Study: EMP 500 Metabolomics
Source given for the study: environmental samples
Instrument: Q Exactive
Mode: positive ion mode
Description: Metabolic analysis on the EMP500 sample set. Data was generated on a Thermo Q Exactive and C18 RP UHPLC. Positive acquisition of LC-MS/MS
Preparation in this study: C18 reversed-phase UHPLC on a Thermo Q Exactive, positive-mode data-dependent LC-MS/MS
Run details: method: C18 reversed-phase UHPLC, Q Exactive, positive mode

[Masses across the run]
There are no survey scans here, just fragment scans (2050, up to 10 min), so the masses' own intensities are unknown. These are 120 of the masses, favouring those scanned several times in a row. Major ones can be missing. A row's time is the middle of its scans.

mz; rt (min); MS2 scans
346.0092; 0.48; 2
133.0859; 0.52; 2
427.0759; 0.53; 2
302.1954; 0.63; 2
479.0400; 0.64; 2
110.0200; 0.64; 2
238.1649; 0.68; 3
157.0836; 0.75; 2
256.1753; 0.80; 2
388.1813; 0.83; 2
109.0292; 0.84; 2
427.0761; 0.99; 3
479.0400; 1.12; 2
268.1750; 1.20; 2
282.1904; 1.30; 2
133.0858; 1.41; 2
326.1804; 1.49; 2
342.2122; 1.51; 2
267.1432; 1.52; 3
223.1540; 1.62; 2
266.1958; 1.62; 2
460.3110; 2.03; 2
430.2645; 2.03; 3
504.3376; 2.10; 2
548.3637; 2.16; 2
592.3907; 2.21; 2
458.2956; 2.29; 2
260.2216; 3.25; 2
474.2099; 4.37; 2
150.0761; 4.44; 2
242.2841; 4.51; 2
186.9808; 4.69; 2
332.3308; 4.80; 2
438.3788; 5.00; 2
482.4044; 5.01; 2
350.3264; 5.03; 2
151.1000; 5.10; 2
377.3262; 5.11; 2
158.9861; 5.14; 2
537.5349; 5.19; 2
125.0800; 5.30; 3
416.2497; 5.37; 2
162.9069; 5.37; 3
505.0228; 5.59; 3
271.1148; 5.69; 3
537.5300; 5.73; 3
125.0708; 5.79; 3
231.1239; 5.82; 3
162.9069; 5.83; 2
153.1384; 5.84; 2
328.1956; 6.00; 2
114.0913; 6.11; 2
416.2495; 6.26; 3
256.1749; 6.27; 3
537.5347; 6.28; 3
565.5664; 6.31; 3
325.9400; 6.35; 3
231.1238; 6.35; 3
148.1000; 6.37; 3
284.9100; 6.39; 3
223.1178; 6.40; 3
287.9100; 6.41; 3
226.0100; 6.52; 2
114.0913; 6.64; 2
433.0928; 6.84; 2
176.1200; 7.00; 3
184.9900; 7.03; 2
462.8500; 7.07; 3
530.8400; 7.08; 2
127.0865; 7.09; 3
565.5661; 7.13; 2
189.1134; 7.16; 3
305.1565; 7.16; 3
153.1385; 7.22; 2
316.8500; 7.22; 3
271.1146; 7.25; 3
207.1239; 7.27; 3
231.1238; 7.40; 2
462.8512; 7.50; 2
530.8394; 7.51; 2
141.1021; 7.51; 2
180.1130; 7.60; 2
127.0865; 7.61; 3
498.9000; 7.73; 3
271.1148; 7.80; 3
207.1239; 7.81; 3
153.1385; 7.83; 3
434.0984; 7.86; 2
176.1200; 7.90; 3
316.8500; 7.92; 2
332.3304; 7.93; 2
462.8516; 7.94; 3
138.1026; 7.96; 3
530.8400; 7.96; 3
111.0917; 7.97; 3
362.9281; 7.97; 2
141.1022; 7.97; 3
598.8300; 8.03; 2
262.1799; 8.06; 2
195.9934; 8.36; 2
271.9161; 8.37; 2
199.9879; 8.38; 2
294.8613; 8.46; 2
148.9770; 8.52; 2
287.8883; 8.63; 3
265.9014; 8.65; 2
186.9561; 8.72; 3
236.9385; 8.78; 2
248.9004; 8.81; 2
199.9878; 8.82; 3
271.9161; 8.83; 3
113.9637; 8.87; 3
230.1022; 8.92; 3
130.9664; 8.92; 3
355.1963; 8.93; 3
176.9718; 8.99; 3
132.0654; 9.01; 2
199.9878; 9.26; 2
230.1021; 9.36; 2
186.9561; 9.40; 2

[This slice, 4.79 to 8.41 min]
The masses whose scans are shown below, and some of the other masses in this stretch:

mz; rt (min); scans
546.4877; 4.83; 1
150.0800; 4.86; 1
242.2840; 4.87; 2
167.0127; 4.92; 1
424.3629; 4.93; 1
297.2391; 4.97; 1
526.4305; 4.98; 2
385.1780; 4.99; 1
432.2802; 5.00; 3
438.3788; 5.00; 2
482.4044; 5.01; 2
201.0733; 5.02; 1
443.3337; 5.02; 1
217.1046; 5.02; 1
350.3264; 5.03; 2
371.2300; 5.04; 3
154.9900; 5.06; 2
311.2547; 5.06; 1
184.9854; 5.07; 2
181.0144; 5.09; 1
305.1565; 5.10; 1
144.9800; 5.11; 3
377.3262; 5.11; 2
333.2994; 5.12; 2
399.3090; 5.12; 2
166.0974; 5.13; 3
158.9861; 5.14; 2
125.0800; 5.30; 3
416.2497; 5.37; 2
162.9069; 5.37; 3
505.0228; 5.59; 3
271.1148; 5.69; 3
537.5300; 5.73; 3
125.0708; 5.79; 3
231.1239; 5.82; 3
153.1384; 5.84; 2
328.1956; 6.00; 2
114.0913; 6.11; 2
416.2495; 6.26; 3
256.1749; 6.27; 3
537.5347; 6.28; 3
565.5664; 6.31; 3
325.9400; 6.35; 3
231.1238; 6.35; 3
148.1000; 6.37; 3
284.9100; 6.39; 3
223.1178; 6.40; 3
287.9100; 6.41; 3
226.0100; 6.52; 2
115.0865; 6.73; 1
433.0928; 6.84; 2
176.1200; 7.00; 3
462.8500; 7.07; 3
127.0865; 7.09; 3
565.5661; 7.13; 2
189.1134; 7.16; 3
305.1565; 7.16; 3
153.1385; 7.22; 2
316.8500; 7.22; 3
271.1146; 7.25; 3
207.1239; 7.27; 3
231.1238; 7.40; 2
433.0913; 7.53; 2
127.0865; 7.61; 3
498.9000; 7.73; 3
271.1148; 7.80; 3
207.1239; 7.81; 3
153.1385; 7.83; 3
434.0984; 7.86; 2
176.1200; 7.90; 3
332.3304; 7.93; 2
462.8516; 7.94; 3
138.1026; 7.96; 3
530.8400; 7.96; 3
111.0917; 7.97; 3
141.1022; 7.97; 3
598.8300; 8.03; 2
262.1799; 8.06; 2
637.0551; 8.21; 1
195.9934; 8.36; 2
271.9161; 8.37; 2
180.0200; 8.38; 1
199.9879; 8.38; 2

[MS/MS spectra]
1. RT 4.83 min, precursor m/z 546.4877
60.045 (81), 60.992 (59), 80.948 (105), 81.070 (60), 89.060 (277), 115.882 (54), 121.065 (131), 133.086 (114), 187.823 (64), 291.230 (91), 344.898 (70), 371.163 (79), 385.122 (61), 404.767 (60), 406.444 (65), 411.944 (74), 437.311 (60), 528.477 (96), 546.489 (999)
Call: Tentative composition C35H64NO3+. Estimated probability 0.81.
Peak assignments:
60.045 = C2H6NO+
60.992 = CHO3+
81.070 = C6H9+
121.065 = C8H9O+
528.477 = C35H62NO2+ (loss of H2O)
546.489 = C35H64NO3+ (precursor)

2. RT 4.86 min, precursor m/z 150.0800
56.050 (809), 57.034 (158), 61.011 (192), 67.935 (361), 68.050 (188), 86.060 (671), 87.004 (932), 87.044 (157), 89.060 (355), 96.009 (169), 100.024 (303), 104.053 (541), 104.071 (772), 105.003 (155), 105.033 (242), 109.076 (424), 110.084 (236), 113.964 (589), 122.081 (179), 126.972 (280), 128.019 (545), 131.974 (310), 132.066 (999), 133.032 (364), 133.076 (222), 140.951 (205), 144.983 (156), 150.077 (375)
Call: Fragments with one fitting formula: 109.076 C6H9N2+, 56.050 C3H6N+. Formula: undetermined. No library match.

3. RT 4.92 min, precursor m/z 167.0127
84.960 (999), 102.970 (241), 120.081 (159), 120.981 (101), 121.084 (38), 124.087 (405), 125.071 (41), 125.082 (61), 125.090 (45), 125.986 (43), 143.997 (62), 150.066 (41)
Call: Likely calcium adduct ion: CaC5H7N2O2+. Estimated probability 0.86.

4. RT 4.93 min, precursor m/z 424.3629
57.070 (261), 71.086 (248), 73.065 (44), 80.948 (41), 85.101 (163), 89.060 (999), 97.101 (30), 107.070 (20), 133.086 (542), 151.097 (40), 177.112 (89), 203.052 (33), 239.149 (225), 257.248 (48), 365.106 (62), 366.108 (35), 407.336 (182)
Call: Tentatively Laureth-5, CCCCCCCCCCCCOCCOCCOCCOCCOCCO or a related isomer (C22H46O6, [M+NH4]+). Estimated probability 0.69. Class: Organooxygen compounds.
Peak assignments:
57.070 = C4H9+
71.086 = C5H11+
73.065 = C4H9O+
85.101 = C6H13+
151.097 = C6H15O4+
239.149 = C10H23O6+
407.336 = C22H47O6+ (loss of NH3)

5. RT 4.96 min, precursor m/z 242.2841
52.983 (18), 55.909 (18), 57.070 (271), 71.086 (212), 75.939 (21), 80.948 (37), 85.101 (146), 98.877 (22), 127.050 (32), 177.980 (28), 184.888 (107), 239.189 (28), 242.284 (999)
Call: Ion formula C16H36N+; adduct and structure open. Estimated probability 0.97. Class: Organonitrogen compounds. This scan alone may not settle the call.
Peak assignments:
57.070 = C4H9+
71.086 = C5H11+
85.101 = C6H13+
242.284 = C16H36N+ (precursor)

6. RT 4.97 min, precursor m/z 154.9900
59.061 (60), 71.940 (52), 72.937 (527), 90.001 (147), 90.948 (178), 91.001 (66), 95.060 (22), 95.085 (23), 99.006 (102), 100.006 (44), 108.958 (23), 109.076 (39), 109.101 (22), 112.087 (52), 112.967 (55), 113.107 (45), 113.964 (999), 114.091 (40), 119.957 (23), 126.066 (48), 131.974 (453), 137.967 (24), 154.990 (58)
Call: Likely inorganic or metal-containing ion. Estimated probability 0.80.

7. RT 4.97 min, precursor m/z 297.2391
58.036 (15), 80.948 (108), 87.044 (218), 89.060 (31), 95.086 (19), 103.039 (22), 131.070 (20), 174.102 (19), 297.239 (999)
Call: Likely 2-(2-dodecoxyethoxy)ethanol, CCCCCCCCCCCCOCCOCCO or a close isomer (C16H34O3, [M+Na]+). Estimated probability 0.70. Class: Organooxygen compounds. Another ion of the same compound would help confirm this.
Peak assignments:
87.044 = C4H7O2+
95.086 = C7H11+
297.239 = C16H34NaO3+ (precursor)

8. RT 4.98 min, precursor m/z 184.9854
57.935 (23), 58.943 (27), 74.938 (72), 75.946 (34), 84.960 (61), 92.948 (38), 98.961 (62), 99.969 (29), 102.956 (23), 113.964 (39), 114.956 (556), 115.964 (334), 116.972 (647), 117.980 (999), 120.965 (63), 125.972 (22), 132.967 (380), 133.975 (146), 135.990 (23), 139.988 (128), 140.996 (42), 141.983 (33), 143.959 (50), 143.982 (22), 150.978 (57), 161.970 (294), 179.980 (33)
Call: Likely inorganic or metal-containing ion. Estimated probability 0.80.

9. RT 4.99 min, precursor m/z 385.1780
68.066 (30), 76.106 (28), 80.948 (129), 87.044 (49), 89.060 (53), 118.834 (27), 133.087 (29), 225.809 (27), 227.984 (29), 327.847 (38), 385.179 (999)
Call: Fragments with one fitting formula: 89.060 C4H9O2+, 87.044 C4H7O2+. Formula: undetermined. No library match.

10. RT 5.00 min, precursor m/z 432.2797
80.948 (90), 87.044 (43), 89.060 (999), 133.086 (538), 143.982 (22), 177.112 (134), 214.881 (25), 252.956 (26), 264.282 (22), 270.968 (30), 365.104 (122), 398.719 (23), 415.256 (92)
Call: [M+NH4]+ of C18H38O10, probably Nonaethylene glycol, OCCOCCOCCOCCOCCOCCOCCOCCOCCO. Estimated probability 0.86. Class: Organooxygen compounds.
Ranked candidates for C18H38O10 [M+NH4]+:
86% Nonaethylene glycol, OCCOCCOCCOCCOCCOCCOCCOCCOCCO
14% not listed
Peak assignments:
87.044 = C4H7O2+
89.060 = C4H9O2+ (piece *CCOCCO)
177.112 = C8H17O4+ (piece *CCOCCOCCOCCO)
415.256 = C18H39O10+ (loss of NH3)

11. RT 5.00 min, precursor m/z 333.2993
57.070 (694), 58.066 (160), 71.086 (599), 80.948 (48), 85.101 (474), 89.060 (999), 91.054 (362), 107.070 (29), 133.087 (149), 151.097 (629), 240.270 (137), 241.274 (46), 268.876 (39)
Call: Tentatively 2-[2-(2-tridecoxyethoxy)ethoxy]ethanol, CCCCCCCCCCCCCOCCOCCOCCO or a related isomer (C19H40O4, [M+H]+). Estimated probability 0.57. Class: Organooxygen compounds.
Peak assignments:
57.070 = C4H9+
71.086 = C5H11+
85.101 = C6H13+
91.054 = C7H7+
151.097 = C6H15O4+

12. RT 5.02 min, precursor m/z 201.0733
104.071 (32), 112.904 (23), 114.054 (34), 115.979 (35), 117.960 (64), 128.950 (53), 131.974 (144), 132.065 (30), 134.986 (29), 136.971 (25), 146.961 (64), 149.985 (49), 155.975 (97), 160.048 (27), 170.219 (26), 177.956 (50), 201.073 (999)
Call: Likely inorganic or metal-containing ion. This scan alone may not settle the call. Estimated probability 0.78.

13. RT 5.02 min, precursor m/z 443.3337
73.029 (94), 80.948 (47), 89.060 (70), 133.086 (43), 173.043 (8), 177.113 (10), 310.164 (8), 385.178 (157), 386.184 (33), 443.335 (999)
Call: Ion formula C23H48NaO6+; adduct and structure open. Another ion of the same compound would help confirm this.

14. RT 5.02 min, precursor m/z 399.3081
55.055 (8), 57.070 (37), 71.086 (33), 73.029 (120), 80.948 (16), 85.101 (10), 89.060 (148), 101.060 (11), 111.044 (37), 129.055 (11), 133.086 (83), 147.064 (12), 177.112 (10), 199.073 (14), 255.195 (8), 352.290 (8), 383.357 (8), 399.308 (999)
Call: Tentatively 2-[2-[2-(2-tridecoxyethoxy)ethoxy]ethoxy]ethanol, CCCCCCCCCCCCCOCCOCCOCCOCCO or a related isomer (C21H44O5, [M+Na]+). Estimated probability 0.53. Class: Organooxygen compounds. Another ion of the same compound would help confirm this.
Peak assignments:
55.055 = C4H7+
57.070 = C4H9+
71.086 = C5H11+
73.029 = C3H5O2+
85.101 = C6H13+
101.060 = C5H9O2+
111.044 = C6H7O2+
129.055 = C6H9O3+
147.064 = C6H11O4+
399.308 = C21H44NaO5+ (precursor)

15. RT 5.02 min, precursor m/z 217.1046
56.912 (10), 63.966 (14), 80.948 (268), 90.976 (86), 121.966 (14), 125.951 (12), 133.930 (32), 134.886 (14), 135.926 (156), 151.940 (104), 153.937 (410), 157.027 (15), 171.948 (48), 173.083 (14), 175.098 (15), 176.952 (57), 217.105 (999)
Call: Likely inorganic or metal-containing ion. Estimated probability 0.80.

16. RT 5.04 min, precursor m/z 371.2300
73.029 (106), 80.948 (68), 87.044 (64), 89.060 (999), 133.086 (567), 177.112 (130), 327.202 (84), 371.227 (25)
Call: Likely Octaethylene glycol, OCCOCCOCCOCCOCCOCCOCCOCCO or a close isomer (C16H34O9, [M+H]+). Estimated probability 0.77.
Ranked candidates for C16H34O9 [M+H]+:
46% Octaethylene glycol, OCCOCCOCCOCCOCCOCCOCCOCCO
54% not listed
Peak assignments:
73.029 = C3H5O2+
87.044 = C4H7O2+
89.060 = C4H9O2+
177.112 = C8H17O4+
327.202 = C14H31O8+ (loss of C2H4O)
371.227 = C16H35O9+ (precursor)

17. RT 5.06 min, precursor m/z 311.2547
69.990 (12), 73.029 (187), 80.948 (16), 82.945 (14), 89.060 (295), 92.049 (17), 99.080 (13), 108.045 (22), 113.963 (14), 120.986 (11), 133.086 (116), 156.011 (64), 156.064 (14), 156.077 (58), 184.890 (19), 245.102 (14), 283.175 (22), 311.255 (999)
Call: Fragments with one fitting formula: 108.045 C6H6NO+, 92.049 C6H6N+, 89.060 C4H9O2+, 73.029 C3H5O2+. Formula: undetermined. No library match.

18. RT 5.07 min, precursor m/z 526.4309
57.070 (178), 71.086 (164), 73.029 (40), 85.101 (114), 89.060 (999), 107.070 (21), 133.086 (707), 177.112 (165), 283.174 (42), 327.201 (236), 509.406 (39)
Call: Likely CCCCCCCCCCCCCOCCOCCOCCOCCOCCOCCOCCO or a close isomer (C27H56O8, [M+NH4]+). Estimated probability 0.70. Class: Organooxygen compounds.
Peak assignments:
57.070 = C4H9+
71.086 = C5H11+
85.101 = C6H13+
283.174 = C12H27O7+
327.201 = C14H31O8+

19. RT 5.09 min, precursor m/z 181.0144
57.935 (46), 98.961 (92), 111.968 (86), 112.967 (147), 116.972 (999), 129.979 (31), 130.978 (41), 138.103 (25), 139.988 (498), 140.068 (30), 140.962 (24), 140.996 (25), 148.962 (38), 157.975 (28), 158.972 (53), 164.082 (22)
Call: Likely inorganic or metal-containing ion. Estimated probability 0.80.

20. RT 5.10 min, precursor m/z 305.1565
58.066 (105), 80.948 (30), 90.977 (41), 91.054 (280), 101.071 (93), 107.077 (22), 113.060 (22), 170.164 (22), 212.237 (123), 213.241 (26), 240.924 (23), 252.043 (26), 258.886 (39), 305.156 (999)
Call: Ion formula C12H26NaO7+; adduct and structure open. Another ion of the same compound would help confirm this.

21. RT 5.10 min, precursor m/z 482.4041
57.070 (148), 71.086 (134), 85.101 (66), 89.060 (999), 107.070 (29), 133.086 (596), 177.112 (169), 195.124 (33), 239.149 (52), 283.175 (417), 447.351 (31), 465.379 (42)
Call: C25H56NO7+; most likely C25H52O7 as [M+NH4]+. No structure assigned. Estimated probability 0.87. Class: Organooxygen compounds.
Ranked candidates for C25H52O7 [M+NH4]+:
27% CCCCCCCCCCCCCOCCOCCOCCOCCOCCOCCO
8% CCCCCCCCCCCC(C)OCCOCCOCCOCCOCCOCCO (in silico)
65% not listed
Peak assignments:
57.070 = C4H9+
71.086 = C5H11+
85.101 = C6H13+
239.149 = C10H23O6+
283.175 = C12H27O7+
465.379 = C25H53O7+ (loss of NH3)

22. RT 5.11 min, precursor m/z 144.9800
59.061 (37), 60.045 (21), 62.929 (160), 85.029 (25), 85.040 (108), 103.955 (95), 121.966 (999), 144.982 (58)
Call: Likely inorganic or metal-containing ion. This scan alone may not settle the call. Estimated probability 0.78.

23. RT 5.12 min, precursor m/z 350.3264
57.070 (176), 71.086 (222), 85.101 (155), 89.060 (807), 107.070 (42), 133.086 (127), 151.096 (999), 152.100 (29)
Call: Tentatively 2-[2-(2-tridecoxyethoxy)ethoxy]ethanol, CCCCCCCCCCCCCOCCOCCOCCO or a related isomer (C19H40O4, [M+NH4]+). Estimated probability 0.58. Class: Organooxygen compounds.
Peak assignments:
57.070 = C4H9+
71.086 = C5H11+
85.101 = C6H13+
107.070 = C4H11O3+
151.096 = C6H15O4+

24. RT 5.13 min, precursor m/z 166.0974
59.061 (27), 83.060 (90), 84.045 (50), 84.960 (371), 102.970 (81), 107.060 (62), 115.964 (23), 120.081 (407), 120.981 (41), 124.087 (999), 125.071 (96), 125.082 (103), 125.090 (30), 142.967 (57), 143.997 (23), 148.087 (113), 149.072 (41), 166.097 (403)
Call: C8H12N3O+; most likely C8H11N3O as [M+H]+. No structure assigned. Estimated probability 0.75.
Peak assignments:
83.060 = C4H7N2+ (loss of C4H5NO)
84.045 = C4H6NO+ (loss of C4H6N2)
107.060 = C6H7N2+ (loss of C2H5NO)
124.087 = C6H10N3+ (loss of C2H2O)
125.071 = C6H9N2O+ (loss of C2H3N)
148.087 = C8H10N3+ (loss of H2O)
149.072 = C8H9N2O+ (loss of NH3)
166.097 = C8H12N3O+ (precursor)

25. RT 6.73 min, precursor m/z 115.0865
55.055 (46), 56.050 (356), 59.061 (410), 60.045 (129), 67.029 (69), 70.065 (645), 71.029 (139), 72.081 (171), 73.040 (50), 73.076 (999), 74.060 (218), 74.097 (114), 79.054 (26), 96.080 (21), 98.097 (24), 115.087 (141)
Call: C5H11N2O+; most likely C5H10N2O as [M+H]+. No structure assigned. Estimated probability 0.89.
Ranked candidates for C5H10N2O [M+H]+:
10% N-(1-aminopropylidene)acetamide, CCC(N)=NC(C)=O
5% N-ethanimidoyl-N-methylacetamide, CC(=N)N(C)C(C)=O
85% not listed
Peak assignments:
55.055 = C4H7+ (loss of CH4N2O)
56.050 = C3H6N+ (loss of C2H5NO)
59.061 = C2H7N2+ (loss of C3H4O)
60.045 = C2H6NO+ (loss of C3H5N)
67.029 = C3H3N2+
70.065 = C4H8N+ (loss of CH3NO)
72.081 = C4H10N+ (loss of HNCO)
73.040 = C2H5N2O+ (loss of C3H6)
73.076 = C3H9N2+ (loss of C2H2O)
74.060 = C3H8NO+ (loss of C2H3N)
115.087 = C5H11N2O+ (precursor)

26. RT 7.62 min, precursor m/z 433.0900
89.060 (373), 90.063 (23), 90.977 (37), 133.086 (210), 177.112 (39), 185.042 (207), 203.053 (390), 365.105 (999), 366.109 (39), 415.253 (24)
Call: Fragments with one fitting formula: 89.060 C4H9O2+. Formula: undetermined. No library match.

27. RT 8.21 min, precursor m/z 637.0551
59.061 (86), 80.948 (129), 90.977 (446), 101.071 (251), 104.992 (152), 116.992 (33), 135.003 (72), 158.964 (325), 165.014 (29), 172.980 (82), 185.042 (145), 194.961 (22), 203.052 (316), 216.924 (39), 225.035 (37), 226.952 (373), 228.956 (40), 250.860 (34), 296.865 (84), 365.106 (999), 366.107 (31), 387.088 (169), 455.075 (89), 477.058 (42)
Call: Fragments with one fitting formula: 101.071 C4H9N2O+, 59.061 C2H7N2+. Formula: undetermined. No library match.

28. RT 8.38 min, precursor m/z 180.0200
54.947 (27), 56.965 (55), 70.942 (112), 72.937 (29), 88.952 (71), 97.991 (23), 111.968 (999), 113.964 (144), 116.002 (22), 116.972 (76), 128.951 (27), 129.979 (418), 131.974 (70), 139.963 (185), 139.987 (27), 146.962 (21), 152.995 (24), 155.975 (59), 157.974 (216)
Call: Likely inorganic or metal-containing ion. Estimated probability 0.80.

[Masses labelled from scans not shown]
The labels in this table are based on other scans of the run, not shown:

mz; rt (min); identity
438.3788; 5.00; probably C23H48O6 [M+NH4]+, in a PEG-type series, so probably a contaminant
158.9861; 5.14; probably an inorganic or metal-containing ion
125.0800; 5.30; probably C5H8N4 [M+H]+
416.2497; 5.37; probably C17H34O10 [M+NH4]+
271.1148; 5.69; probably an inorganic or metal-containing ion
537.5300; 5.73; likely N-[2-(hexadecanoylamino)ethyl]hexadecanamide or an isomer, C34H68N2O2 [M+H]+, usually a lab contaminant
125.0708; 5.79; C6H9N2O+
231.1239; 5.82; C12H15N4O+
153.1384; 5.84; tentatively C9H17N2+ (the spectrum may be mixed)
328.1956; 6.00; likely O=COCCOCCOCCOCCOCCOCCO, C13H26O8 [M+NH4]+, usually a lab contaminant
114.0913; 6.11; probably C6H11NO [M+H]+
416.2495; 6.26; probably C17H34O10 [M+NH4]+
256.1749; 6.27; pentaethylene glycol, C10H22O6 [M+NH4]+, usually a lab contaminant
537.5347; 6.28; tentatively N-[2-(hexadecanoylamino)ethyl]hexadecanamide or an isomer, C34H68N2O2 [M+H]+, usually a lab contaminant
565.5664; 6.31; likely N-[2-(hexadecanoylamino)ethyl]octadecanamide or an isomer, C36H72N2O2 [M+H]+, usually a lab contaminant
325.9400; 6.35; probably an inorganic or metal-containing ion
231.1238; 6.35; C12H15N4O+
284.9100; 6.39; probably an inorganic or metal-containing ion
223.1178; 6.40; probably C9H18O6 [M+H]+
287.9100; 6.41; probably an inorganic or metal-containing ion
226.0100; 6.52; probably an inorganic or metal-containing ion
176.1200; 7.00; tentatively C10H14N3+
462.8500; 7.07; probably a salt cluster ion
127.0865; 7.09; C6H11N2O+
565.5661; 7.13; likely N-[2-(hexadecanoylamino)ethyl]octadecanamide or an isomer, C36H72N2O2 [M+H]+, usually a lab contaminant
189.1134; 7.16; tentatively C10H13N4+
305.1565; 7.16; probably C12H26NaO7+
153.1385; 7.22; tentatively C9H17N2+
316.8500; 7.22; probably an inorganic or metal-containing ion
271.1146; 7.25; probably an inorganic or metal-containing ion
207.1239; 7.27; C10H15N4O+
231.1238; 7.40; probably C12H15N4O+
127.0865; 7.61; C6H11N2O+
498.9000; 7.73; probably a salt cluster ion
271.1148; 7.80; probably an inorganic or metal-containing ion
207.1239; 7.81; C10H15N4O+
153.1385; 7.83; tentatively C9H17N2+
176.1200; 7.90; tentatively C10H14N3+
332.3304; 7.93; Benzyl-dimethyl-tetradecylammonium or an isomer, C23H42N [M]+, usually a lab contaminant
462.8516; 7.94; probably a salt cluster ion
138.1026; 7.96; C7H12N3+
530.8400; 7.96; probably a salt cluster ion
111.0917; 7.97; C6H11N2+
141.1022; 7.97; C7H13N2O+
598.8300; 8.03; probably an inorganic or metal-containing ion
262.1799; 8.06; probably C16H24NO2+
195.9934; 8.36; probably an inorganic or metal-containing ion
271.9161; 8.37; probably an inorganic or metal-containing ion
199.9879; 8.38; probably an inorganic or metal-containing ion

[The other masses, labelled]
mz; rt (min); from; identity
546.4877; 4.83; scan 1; tentatively C35H64NO3+
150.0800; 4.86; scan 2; no label
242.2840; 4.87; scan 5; probably C16H36N+
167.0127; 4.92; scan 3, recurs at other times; probably a calcium adduct ion (perhaps background, or a peak's tail)
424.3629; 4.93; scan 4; tentatively Laureth-5 or an isomer, C22H46O6 [M+NH4]+, usually a lab contaminant
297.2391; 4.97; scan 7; likely 2-(2-dodecoxyethoxy)ethanol or an isomer, C16H34O3 [M+Na]+, usually a lab contaminant
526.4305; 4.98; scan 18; likely CCCCCCCCCCCCCOCCOCCOCCOCCOCCOCCOCCO or an isomer, C27H56O8 [M+NH4]+, usually a lab contaminant
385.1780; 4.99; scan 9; no label
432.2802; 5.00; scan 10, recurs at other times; likely Nonaethylene glycol, C18H38O10 [M+NH4]+, usually a lab contaminant (perhaps background, or a peak's tail)
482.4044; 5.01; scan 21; probably C25H52O7 [M+NH4]+, in a PEG-type series, so probably a contaminant
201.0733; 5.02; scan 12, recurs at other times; probably an inorganic or metal-containing ion (perhaps background, or a peak's tail)
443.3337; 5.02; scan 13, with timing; probably [M+Na]+ of the molecule that gives 438.3788 (C23H48O6), in a PEG-type series, so probably a contaminant
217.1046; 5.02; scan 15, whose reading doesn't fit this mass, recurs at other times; no label (perhaps background, or a peak's tail)
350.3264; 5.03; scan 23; tentatively 2-[2-(2-tridecoxyethoxy)ethoxy]ethanol or an isomer, C19H40O4 [M+NH4]+, usually a lab contaminant
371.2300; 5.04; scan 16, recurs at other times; likely Octaethylene glycol or an isomer, C16H34O9 [M+H]+, usually a lab contaminant (perhaps background, or a peak's tail)
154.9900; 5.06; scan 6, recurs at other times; probably an inorganic or metal-containing ion (perhaps background, or a peak's tail)
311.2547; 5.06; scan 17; no label
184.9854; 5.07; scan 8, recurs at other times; probably an inorganic or metal-containing ion (perhaps background, or a peak's tail)
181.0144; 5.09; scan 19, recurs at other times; probably an inorganic or metal-containing ion (perhaps background, or a peak's tail)
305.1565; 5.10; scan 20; probably C12H26NaO7+
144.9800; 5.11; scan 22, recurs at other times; probably an inorganic or metal-containing ion (perhaps background, or a peak's tail)
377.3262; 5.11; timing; probably [M+H]+ of the molecule that gives 399.3090 (C21H44O5), usually a lab contaminant
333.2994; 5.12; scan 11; tentatively 2-[2-(2-tridecoxyethoxy)ethoxy]ethanol or an isomer, C19H40O4 [M+H]+, usually a lab contaminant
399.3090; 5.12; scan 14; tentatively 2-[2-[2-(2-tridecoxyethoxy)ethoxy]ethoxy]ethanol or an isomer, C21H44O5 [M+Na]+, usually a lab contaminant
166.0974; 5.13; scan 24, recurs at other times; probably C8H11N3O [M+H]+ (perhaps background, or a peak's tail)
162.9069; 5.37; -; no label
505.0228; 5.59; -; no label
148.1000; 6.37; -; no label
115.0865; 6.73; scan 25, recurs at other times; probably C5H10N2O [M+H]+ (perhaps background, or a peak's tail)
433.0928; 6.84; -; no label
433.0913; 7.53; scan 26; no label
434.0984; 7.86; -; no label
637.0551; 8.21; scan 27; no label
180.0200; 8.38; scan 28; probably an inorganic or metal-containing ion

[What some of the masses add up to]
- At 5.00 min, 2 masses probably come from one molecule, C23H48O6, in a PEG-type series, so probably a contaminant: 438.3788 [M+NH4]+ and 443.3337 [M+Na]+.
- At 5.12 min, 2 masses probably come from one molecule, tentatively 2-[2-[2-(2-tridecoxyethoxy)ethoxy]ethoxy]ethanol or an isomer (C21H44O5), usually a lab contaminant: 399.3090 [M+Na]+ and 377.3262 [M+H]+.